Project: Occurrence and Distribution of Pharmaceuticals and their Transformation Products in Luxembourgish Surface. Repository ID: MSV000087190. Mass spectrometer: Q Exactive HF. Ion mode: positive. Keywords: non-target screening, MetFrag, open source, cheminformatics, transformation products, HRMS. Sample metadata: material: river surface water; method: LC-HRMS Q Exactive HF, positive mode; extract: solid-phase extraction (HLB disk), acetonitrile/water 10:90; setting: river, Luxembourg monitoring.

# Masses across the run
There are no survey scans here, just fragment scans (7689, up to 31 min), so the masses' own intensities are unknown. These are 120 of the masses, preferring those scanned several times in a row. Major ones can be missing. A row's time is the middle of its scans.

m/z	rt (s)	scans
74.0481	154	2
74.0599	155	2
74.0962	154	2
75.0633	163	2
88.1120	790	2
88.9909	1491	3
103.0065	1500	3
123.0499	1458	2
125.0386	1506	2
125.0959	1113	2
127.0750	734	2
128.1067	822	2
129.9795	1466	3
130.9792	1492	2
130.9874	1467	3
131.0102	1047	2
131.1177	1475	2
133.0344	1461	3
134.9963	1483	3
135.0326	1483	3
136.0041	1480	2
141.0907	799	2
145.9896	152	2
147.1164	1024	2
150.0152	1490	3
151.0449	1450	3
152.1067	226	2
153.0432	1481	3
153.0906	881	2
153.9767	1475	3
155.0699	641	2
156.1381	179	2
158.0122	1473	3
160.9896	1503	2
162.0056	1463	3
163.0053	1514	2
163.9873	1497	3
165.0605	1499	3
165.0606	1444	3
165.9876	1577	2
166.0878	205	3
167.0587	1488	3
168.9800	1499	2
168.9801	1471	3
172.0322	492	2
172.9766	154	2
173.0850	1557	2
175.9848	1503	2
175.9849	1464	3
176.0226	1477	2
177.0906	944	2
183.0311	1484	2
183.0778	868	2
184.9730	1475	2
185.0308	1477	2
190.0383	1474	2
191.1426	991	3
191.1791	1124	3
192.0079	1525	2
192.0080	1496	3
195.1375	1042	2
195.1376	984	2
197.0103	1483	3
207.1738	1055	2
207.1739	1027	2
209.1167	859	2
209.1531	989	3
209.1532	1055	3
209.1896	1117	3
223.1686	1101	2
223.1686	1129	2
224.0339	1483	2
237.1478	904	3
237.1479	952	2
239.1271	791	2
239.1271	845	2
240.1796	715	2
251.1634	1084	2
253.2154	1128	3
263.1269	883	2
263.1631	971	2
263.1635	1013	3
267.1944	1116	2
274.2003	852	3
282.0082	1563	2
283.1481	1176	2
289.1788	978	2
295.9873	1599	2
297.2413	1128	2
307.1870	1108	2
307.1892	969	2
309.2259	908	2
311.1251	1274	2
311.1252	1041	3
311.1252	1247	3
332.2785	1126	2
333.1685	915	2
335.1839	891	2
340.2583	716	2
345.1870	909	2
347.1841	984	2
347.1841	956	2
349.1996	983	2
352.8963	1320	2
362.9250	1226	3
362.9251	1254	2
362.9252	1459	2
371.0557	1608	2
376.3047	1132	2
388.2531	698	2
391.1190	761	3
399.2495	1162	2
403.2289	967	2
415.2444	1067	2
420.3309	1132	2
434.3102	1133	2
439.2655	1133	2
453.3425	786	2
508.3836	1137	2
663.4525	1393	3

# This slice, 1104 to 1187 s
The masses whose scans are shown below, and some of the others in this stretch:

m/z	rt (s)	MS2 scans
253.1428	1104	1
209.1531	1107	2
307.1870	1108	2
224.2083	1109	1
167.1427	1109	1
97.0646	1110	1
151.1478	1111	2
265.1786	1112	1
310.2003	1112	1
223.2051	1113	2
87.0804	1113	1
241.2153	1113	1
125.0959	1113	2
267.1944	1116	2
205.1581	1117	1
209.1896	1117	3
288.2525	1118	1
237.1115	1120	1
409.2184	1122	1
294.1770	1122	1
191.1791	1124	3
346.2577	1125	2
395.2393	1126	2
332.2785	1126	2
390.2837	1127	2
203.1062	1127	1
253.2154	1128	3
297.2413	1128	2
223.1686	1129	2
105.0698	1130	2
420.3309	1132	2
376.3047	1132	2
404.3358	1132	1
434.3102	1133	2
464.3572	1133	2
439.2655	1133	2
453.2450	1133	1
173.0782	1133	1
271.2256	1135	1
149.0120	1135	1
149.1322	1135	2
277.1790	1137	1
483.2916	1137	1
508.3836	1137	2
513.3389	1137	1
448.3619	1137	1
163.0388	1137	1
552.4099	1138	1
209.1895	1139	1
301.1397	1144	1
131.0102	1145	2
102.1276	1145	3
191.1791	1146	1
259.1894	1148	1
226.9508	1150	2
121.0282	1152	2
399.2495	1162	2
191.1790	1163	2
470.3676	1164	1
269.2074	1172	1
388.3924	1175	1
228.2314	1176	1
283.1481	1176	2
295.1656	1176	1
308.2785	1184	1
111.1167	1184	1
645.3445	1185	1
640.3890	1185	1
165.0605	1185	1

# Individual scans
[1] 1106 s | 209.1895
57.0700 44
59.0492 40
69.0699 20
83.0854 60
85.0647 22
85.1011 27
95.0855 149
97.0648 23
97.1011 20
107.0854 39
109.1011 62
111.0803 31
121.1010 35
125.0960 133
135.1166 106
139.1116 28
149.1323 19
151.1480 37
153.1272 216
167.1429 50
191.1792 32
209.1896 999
Composition C14H25O+; not identified further. Estimated probability 1.00.
Peaks: 209.1896 C14H25O+ (precursor); 191.1792 C14H23+; 167.1429 C11H19O+; 153.1272 C10H17O+; 151.1480 C11H19+; 149.1323 C11H17+; 139.1116 C9H15O+; 135.1166 C10H15+; 125.0960 C8H13O+; 121.1010 C9H13+; 111.0803 C7H11O+; 109.1011 C8H13+; 107.0854 C8H11+; 97.1011 C7H13+; 97.0648 C6H9O+; 95.0855 C7H11+; 85.1011 C6H13+; 85.0647 C5H9O+; 83.0854 C6H11+; 69.0699 C5H9+; 59.0492 C3H7O+; 57.0700 C4H9+

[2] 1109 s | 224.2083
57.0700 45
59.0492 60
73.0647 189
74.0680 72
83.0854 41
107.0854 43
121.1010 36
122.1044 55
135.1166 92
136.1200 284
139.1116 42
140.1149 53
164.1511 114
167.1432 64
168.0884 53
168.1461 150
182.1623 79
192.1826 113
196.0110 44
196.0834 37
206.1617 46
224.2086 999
Composition C15H27O+; not identified further. The selected precursor is its M+1 isotope peak.

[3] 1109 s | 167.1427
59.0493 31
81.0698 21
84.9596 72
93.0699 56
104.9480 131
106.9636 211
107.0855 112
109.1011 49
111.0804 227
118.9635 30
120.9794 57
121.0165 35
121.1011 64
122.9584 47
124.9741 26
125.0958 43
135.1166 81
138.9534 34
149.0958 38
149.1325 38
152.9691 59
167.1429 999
Composition C11H19O+; not identified further. Another ion of the same compound would help confirm this.

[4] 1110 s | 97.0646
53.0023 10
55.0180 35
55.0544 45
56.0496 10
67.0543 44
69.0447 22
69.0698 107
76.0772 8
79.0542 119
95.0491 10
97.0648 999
Composition C6H9O+; not identified further. Estimated probability 1.00. Class: Organooxygen compounds.
Peaks: 97.0648 C6H9O+ (precursor); 79.0542 C6H7+; 69.0698 C5H9+; 67.0543 C5H7+; 55.0544 C4H7+; 55.0180 C3H3O+; 53.0023 C3HO+

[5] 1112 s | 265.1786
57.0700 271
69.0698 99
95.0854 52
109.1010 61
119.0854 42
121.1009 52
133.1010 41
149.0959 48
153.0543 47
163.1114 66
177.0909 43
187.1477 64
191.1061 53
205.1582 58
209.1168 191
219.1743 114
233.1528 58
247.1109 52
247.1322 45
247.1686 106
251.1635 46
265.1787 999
Composition C16H25O3+; not identified further. Estimated probability 1.00.
Peaks: 265.1787 C16H25O3+ (precursor); 251.1635 C15H23O3+; 247.1686 C16H23O2+; 233.1528 C15H21O2+; 219.1743 C15H23O+; 209.1168 C12H17O3+; 205.1582 C14H21O+; 191.1061 C12H15O2+; 187.1477 C14H19+; 177.0909 C11H13O2+; 163.1114 C11H15O+; 153.0543 C8H9O3+; 149.0959 C10H13O+; 133.1010 C10H13+; 121.1009 C9H13+; 119.0854 C9H11+; 109.1010 C8H13+; 95.0854 C7H11+; 69.0698 C5H9+; 57.0700 C4H9+

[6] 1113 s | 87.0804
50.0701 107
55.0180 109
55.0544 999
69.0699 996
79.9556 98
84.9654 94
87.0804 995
Composition C5H11O+; not identified further. Estimated probability 1.00.
Possible structures for C5H10O [M+H]+ (probability): 0.16 3-Pentanone, CCC(=O)CC; 0.05 Isovaleraldehyde, CC(C)CC=O; 0.05 2-methylbutanal, CCC(C)C=O; 0.05 Pentanal, CCCCC=O; 0.69 other
Peaks: 87.0804 C5H11O+ (precursor); 69.0699 C5H9+; 55.0544 C4H7+

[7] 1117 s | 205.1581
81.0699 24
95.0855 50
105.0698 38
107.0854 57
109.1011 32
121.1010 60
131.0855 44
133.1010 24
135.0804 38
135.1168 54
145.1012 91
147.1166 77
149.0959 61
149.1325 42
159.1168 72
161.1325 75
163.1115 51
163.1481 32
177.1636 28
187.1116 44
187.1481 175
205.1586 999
Level 3: related to the [M+H-2H2O]+ ion of 5-hydroxyculmorin, CC1(C)C(O)CCC2(C)C3C(O)CC2(C)C(O)C31, with -CH2 (-14.0157 Da). Ion formula C14H21O+. Treat the relationship as a lead only.
Peaks: 205.1586 C14H21O+ (precursor); 187.1481 C14H19+; 177.1636 C13H21+; 163.1481 C12H19+; 163.1115 C11H15O+; 161.1325 C12H17+; 159.1168 C12H15+; 149.1325 C11H17+; 149.0959 C10H13O+; 147.1166 C11H15+; 145.1012 C11H13+; 135.1168 C10H15+; 135.0804 C9H11O+; 133.1010 C10H13+; 131.0855 C10H11+; 121.1010 C9H13+; 109.1011 C8H13+; 107.0854 C8H11+; 105.0698 C8H9+; 95.0855 C7H11+; 81.0699 C6H9+

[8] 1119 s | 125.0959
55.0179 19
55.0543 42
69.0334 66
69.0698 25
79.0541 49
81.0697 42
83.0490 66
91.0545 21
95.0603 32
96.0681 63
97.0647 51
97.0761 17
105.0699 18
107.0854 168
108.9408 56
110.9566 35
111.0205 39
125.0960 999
Composition C8H13O+; not identified further. Estimated probability 1.00.
Peaks: 125.0960 C8H13O+ (precursor); 107.0854 C8H11+; 97.0647 C6H9O+; 91.0545 C7H7+; 83.0490 C5H7O+; 81.0697 C6H9+; 79.0541 C6H7+; 69.0698 C5H9+; 69.0334 C4H5O+; 55.0543 C4H7+; 55.0179 C3H3O+

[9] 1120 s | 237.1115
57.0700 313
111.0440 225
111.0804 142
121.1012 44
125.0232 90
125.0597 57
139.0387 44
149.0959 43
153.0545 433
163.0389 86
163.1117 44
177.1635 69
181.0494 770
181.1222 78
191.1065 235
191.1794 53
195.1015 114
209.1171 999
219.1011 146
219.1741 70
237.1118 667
Composition C13H17O4+; not identified further. Estimated probability 0.99.
Peaks: 237.1118 C13H17O4+ (precursor); 219.1011 C13H15O3+; 209.1171 C12H17O3+; 195.1015 C11H15O3+; 191.1065 C12H15O2+; 181.1222 C11H17O2+; 181.0494 C9H9O4+; 163.1117 C11H15O+; 163.0389 C9H7O3+; 153.0545 C8H9O3+; 149.0959 C10H13O+; 139.0387 C7H7O3+; 125.0597 C7H9O2+; 125.0232 C6H5O3+; 121.1012 C9H13+; 111.0804 C7H11O+; 111.0440 C6H7O2+; 57.0700 C4H9+

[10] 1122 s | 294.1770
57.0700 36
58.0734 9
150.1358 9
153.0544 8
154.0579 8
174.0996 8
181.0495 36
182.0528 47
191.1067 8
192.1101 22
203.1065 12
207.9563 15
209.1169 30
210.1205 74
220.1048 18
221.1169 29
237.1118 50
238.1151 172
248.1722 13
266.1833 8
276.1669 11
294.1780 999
Precursor loses C4H8 to 238.1151. Low-mass fragments fit 57.0700 C4H9+.

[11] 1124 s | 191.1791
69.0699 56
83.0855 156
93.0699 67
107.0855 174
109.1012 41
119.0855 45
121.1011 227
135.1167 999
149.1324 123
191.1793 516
Composition C14H23+; not identified further. Estimated probability 1.00.
Peaks: 191.1793 C14H23+ (precursor); 149.1324 C11H17+; 135.1167 C10H15+; 121.1011 C9H13+; 119.0855 C9H11+; 109.1012 C8H13+; 107.0855 C8H11+; 93.0699 C7H9+; 83.0855 C6H11+; 69.0699 C5H9+

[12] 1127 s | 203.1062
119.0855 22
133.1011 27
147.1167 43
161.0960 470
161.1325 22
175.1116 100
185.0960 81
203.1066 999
Composition C13H15O2+; not identified further. Estimated probability 1.00.
Peaks: 203.1066 C13H15O2+ (precursor); 185.0960 C13H13O+; 175.1116 C12H15O+; 161.0960 C11H13O+; 147.1167 C11H15+; 133.1011 C10H13+; 119.0855 C9H11+

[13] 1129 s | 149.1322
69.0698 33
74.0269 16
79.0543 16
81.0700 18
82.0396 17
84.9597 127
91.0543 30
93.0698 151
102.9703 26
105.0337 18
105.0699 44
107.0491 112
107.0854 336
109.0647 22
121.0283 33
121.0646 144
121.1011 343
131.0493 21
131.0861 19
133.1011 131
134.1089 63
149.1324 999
Composition C11H17+; not identified further. Estimated probability 1.00.
Possible structures for C11H18O [M+H-H2O]+ (probability): 0.07 undeca-2,4,8-trien-6-ol, CC=CC=CC(O)CC=CCC; 0.05 3-[(1S)-4-methylcyclohex-3-en-1-yl]but-2-en-1-ol, CC1=CCC(C(C)=CCO)CC1; 0.04 C=CC(C)=CCCC(C)(O)C=C (in silico); 0.84 other
Peaks: 149.1324 C11H17+ (precursor); 134.1089 C10H14+•; 133.1011 C10H13+; 121.1011 C9H13+; 107.0854 C8H11+; 105.0699 C8H9+; 93.0698 C7H9+; 91.0543 C7H7+; 81.0700 C6H9+; 79.0543 C6H7+; 69.0698 C5H9+

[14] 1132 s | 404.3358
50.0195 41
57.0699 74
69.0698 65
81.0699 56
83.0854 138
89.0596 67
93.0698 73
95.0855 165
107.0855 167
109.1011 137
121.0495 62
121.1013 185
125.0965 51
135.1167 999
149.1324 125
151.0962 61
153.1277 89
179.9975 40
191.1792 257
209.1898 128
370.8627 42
Candidate ion formulas, none certain: C22H46NO5+, score 0.76. The first would be C22H42O5 as [M+NH4]+. If C22H46NO5+: peaks explained: 209.1898 C14H25O+, 191.1792 C14H23+, 153.1277 C10H17O+, 151.0962 C6H15O4+, 149.1324 C11H17+, 135.1167 C10H15+, 125.0965 C8H13O+, 121.1013 C9H13+, 121.0495 C4H9O4+, 109.1011 C8H13+, 107.0855 C8H11+, 95.0855 C7H11+, 93.0698 C7H9+, 83.0854 C6H11+, 81.0699 C6H9+, 69.0698 C5H9+, 57.0699 C4H9+.

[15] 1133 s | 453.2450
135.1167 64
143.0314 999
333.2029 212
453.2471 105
C22H38NaO8+; most likely C22H38O8 as [M+Na]+. No structure assigned. Another ion of the same compound would help confirm this. Estimated probability 0.87.
Peaks: 453.2471 C22H38NaO8+ (precursor); 333.2029 C18H30NaO4+; 143.0314 C4H8NaO4+; 135.1167 C10H15+

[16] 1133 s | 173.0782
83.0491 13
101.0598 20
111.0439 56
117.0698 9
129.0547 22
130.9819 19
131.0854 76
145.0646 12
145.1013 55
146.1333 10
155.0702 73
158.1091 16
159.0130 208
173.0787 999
Low-mass fragments fit 129.0547 C6H9O3+, 101.0598 C5H9O2+.

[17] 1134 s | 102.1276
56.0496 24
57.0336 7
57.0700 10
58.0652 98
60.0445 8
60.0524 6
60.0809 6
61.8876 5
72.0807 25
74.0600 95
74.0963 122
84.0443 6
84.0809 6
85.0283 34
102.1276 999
Tentatively Triethylamine, CCN(CC)CC (C6H15N, [M+H]+). Estimated probability 0.56. Class: Organonitrogen compounds.
Possible structures for C6H15N [M+H]+ (probability): 0.56 Triethylamine, CCN(CC)CC; 0.44 other
Peaks: 102.1276 C6H16N+ (precursor); 74.0963 C4H12N+; 72.0807 C4H10N+; 60.0809 C3H10N+; 58.0652 C3H8N+; 57.0700 C4H9+

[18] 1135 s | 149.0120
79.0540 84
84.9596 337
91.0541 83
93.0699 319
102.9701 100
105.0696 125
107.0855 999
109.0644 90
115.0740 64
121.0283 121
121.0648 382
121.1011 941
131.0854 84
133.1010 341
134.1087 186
Precursor loses C2H6O to 102.9701.

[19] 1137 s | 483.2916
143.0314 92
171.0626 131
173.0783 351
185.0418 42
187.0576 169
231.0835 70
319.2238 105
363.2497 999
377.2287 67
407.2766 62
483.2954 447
C24H44NaO8+; most likely C24H44O8 as [M+Na]+. No structure assigned. Estimated probability 0.74.
Peaks: 483.2954 C24H44NaO8+ (precursor); 407.2766 C22H40NaO5+; 377.2287 C20H34NaO5+; 363.2497 C20H36NaO4+; 319.2238 C18H32NaO3+; 231.0835 C8H16NaO6+; 187.0576 C6H12NaO5+; 185.0418 C6H10NaO5+; 173.0783 C6H14NaO4+; 171.0626 C6H12NaO4+; 143.0314 C4H8NaO4+

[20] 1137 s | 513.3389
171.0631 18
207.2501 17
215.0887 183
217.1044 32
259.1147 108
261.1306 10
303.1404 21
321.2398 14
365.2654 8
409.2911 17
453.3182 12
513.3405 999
Best ion formula, uncertain: C26H50NaO8+. Another ion of the same compound would help confirm this. Estimated probability 0.53.
Peaks: 513.3405 C26H50NaO8+ (precursor); 453.3182 C24H46NaO6+; 409.2911 C22H42NaO5+; 365.2654 C20H38NaO4+; 321.2398 C18H34NaO3+; 303.1404 C12H24NaO7+; 261.1306 C10H22NaO6+; 259.1147 C10H20NaO6+; 217.1044 C8H18NaO5+; 215.0887 C8H16NaO5+; 171.0631 C6H12NaO4+

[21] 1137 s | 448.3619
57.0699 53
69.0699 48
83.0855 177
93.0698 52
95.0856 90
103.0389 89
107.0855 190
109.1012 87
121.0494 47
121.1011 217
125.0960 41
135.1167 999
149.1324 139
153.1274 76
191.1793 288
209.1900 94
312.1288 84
C24H50NO6+; most likely C24H46O6 as [M+NH4]+. No structure assigned. Estimated probability 0.88.
Peaks: 209.1900 C14H25O+; 191.1793 C14H23+; 153.1274 C10H17O+; 149.1324 C11H17+; 135.1167 C10H15+; 125.0960 C8H13O+; 121.1011 C9H13+; 121.0494 C4H9O4+; 109.1012 C8H13+; 107.0855 C8H11+; 103.0389 C4H7O3+; 95.0856 C7H11+; 93.0698 C7H9+; 83.0855 C6H11+; 69.0699 C5H9+; 57.0699 C4H9+

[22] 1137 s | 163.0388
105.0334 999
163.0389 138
Best ion formula, uncertain: C9H7O3+. Estimated probability 0.53.
Possible structures for C9H8O4 [M+H-H2O]+ (probability): 0.10 2-benzoyloxyacetic acid, O=C(O)COC(=O)c1ccccc1; 0.90 other
Peaks: 163.0389 C9H7O3+ (precursor); 105.0334 C7H5O+

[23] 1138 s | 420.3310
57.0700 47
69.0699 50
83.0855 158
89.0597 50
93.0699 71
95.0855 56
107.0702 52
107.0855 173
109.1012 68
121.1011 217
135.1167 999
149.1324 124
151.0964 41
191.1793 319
C22H46NO6+; most likely C22H42O6 as [M+NH4]+. No structure assigned. Estimated probability 0.76.
Peaks: 191.1793 C14H23+; 151.0964 C6H15O4+; 149.1324 C11H17+; 135.1167 C10H15+; 121.1011 C9H13+; 109.1012 C8H13+; 107.0855 C8H11+; 107.0702 C4H11O3+; 95.0855 C7H11+; 93.0699 C7H9+; 83.0855 C6H11+; 69.0699 C5H9+; 57.0700 C4H9+

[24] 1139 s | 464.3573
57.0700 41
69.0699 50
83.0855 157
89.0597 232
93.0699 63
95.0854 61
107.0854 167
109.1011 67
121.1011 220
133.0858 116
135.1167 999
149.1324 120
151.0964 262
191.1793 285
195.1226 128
C24H50NO7+; most likely C24H46O7 as [M+NH4]+. No structure assigned. Estimated probability 0.85.
Peaks: 195.1226 C8H19O5+; 191.1793 C14H23+; 151.0964 C6H15O4+; 149.1324 C11H17+; 135.1167 C10H15+; 121.1011 C9H13+; 109.1011 C8H13+; 107.0854 C8H11+; 95.0854 C7H11+; 93.0699 C7H9+; 83.0855 C6H11+; 69.0699 C5H9+; 57.0700 C4H9+

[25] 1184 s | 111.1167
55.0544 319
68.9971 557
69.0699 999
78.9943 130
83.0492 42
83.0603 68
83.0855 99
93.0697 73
Composition C8H15+; not identified further. Estimated probability 1.00.
Possible structures for C8H16O [M+H-H2O]+ (probability): 0.25 Octanal, CCCCCCCC=O; 0.07 2-Octanone, CCCCCCC(C)=O; 0.04 1-Octen-3-ol, C=CC(O)CCCCC; 0.64 other
Peaks: 83.0855 C6H11+; 69.0699 C5H9+; 55.0544 C4H7+

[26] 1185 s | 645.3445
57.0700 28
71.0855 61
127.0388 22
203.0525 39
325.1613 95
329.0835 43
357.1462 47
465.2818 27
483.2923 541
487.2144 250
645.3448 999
C30H54NaO13+; most likely C30H54O13 as [M+Na]+. No structure assigned. Estimated probability 0.99. Class: Saccharolipids.
Peaks: 645.3448 C30H54NaO13+ (precursor); 487.2144 C21H36NaO11+; 483.2923 C24H44NaO8+; 465.2818 C24H42NaO7+; 329.0835 C12H18NaO9+; 325.1613 C15H26NaO6+; 203.0525 C6H12NaO6+; 127.0388 C6H7O3+; 71.0855 C5H11+; 57.0700 C4H9+

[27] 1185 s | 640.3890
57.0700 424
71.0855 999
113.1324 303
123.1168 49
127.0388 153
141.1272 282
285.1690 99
Elutes with scan 26, and together they fit one molecule, C30H54O13, as [M+Na]+ there and [M+NH4]+ here. So this ion is probably C30H58NO13+.
Peaks: 285.1690 C15H25O5+; 141.1272 C9H17O+; 127.0388 C6H7O3+; 123.1168 C9H15+; 113.1324 C8H17+; 71.0855 C5H11+; 57.0700 C4H9+

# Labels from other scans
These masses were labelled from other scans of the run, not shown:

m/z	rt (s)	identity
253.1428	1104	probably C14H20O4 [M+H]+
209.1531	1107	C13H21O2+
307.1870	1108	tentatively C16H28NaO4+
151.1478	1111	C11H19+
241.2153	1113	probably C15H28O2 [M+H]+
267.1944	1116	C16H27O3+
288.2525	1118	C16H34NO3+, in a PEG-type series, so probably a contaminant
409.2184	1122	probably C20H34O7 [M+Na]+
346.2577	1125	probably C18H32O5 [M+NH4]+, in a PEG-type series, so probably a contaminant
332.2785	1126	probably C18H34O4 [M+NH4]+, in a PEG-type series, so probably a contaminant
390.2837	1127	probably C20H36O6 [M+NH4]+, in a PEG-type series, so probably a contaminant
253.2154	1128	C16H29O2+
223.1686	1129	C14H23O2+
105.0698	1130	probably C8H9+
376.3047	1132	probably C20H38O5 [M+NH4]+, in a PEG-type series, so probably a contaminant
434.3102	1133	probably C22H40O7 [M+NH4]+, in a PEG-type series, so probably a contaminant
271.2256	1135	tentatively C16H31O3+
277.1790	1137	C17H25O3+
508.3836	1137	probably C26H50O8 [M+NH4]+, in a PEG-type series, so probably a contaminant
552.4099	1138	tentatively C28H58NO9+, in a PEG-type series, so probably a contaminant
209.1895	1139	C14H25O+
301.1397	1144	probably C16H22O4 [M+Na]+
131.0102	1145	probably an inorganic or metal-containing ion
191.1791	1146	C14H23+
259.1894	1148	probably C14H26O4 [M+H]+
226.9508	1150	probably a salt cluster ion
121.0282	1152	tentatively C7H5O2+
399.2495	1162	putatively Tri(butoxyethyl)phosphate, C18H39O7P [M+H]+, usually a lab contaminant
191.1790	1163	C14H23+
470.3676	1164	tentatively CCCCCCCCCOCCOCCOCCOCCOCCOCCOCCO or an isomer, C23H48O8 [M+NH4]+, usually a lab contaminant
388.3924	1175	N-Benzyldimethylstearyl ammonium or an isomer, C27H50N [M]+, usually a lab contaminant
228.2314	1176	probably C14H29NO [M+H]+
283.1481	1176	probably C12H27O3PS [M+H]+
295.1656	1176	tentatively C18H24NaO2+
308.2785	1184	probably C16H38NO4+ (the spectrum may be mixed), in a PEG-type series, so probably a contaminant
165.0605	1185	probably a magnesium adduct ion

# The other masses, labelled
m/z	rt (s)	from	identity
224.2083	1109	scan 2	perhaps an isotope peak of C15H27O+
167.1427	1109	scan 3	probably C11H19O+
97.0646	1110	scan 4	C6H9O+
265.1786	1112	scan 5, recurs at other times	C16H25O3+ (perhaps background, or a peak's tail)
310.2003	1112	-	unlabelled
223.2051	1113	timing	probably [M+H-H2O]+ of the molecule that gives 241.2153 (C15H28O2)
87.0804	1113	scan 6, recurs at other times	C5H11O+ (perhaps background, or a peak's tail)
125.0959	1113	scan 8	C8H13O+
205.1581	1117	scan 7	C14H21O+
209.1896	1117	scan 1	C14H25O+
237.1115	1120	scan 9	C13H17O4+
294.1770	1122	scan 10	unlabelled
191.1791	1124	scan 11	C14H23+
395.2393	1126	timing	probably [M+Na]+ of the molecule that gives 390.2837 (C20H36O6), in a PEG-type series, so probably a contaminant
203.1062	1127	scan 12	C13H15O2+
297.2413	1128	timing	probably [M+H-H2O]+ of the molecule that gives 332.2785 (C18H34O4), in a PEG-type series, so probably a contaminant
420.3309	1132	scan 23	probably C22H42O6 [M+NH4]+, in a PEG-type series, so probably a contaminant
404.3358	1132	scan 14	unlabelled
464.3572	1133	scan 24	probably C24H46O7 [M+NH4]+, in a PEG-type series, so probably a contaminant
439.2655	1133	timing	probably [M+Na]+ of the molecule that gives 434.3102 (C22H40O7), in a PEG-type series, so probably a contaminant
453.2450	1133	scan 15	probably C22H38O8 [M+Na]+
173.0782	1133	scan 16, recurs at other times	unlabelled (perhaps background, or a peak's tail)
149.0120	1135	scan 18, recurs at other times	unlabelled (perhaps background, or a peak's tail)
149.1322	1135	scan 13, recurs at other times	C11H17+ (perhaps background, or a peak's tail)
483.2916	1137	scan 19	probably C24H44O8 [M+Na]+
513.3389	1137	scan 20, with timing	probably [M+Na]+ of the molecule that gives 508.3836 (C26H50O8), in a PEG-type series, so probably a contaminant
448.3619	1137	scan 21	probably C24H46O6 [M+NH4]+
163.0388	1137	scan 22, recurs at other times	tentatively C9H7O3+ (perhaps background, or a peak's tail)
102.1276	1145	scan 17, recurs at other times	tentatively Triethylamine, C6H15N [M+H]+, usually a lab contaminant (perhaps background, or a peak's tail)
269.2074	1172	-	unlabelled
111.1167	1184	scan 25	C8H15+
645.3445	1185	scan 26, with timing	probably [M+Na]+ of the molecule that gives 640.3890 (C30H54O13)
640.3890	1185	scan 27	probably C30H54O13 [M+NH4]+

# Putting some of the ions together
- At 1113 s, 2 masses probably come from one molecule, C15H28O2: 241.2153 [M+H]+ and 223.2051 [M+H-H2O]+.
- At 1126 s, 2 masses probably come from one molecule, C18H34O4, in a PEG-type series, so probably a contaminant: 332.2785 [M+NH4]+ and 297.2413 [M+H-H2O]+.
- At 1127 s, 2 masses probably come from one molecule, C20H36O6, in a PEG-type series, so probably a contaminant: 390.2837 [M+NH4]+ and 395.2393 [M+Na]+.
- At 1133 s, 2 masses probably come from one molecule, C22H40O7, in a PEG-type series, so probably a contaminant: 434.3102 [M+NH4]+ and 439.2655 [M+Na]+.
- At 1137 s, 2 masses probably come from one molecule, C26H50O8, in a PEG-type series, so probably a contaminant: 508.3836 [M+NH4]+ and 513.3389 [M+Na]+.
- At 1185 s, 2 masses probably come from one molecule, C30H54O13: 640.3890 [M+NH4]+ and 645.3445 [M+Na]+.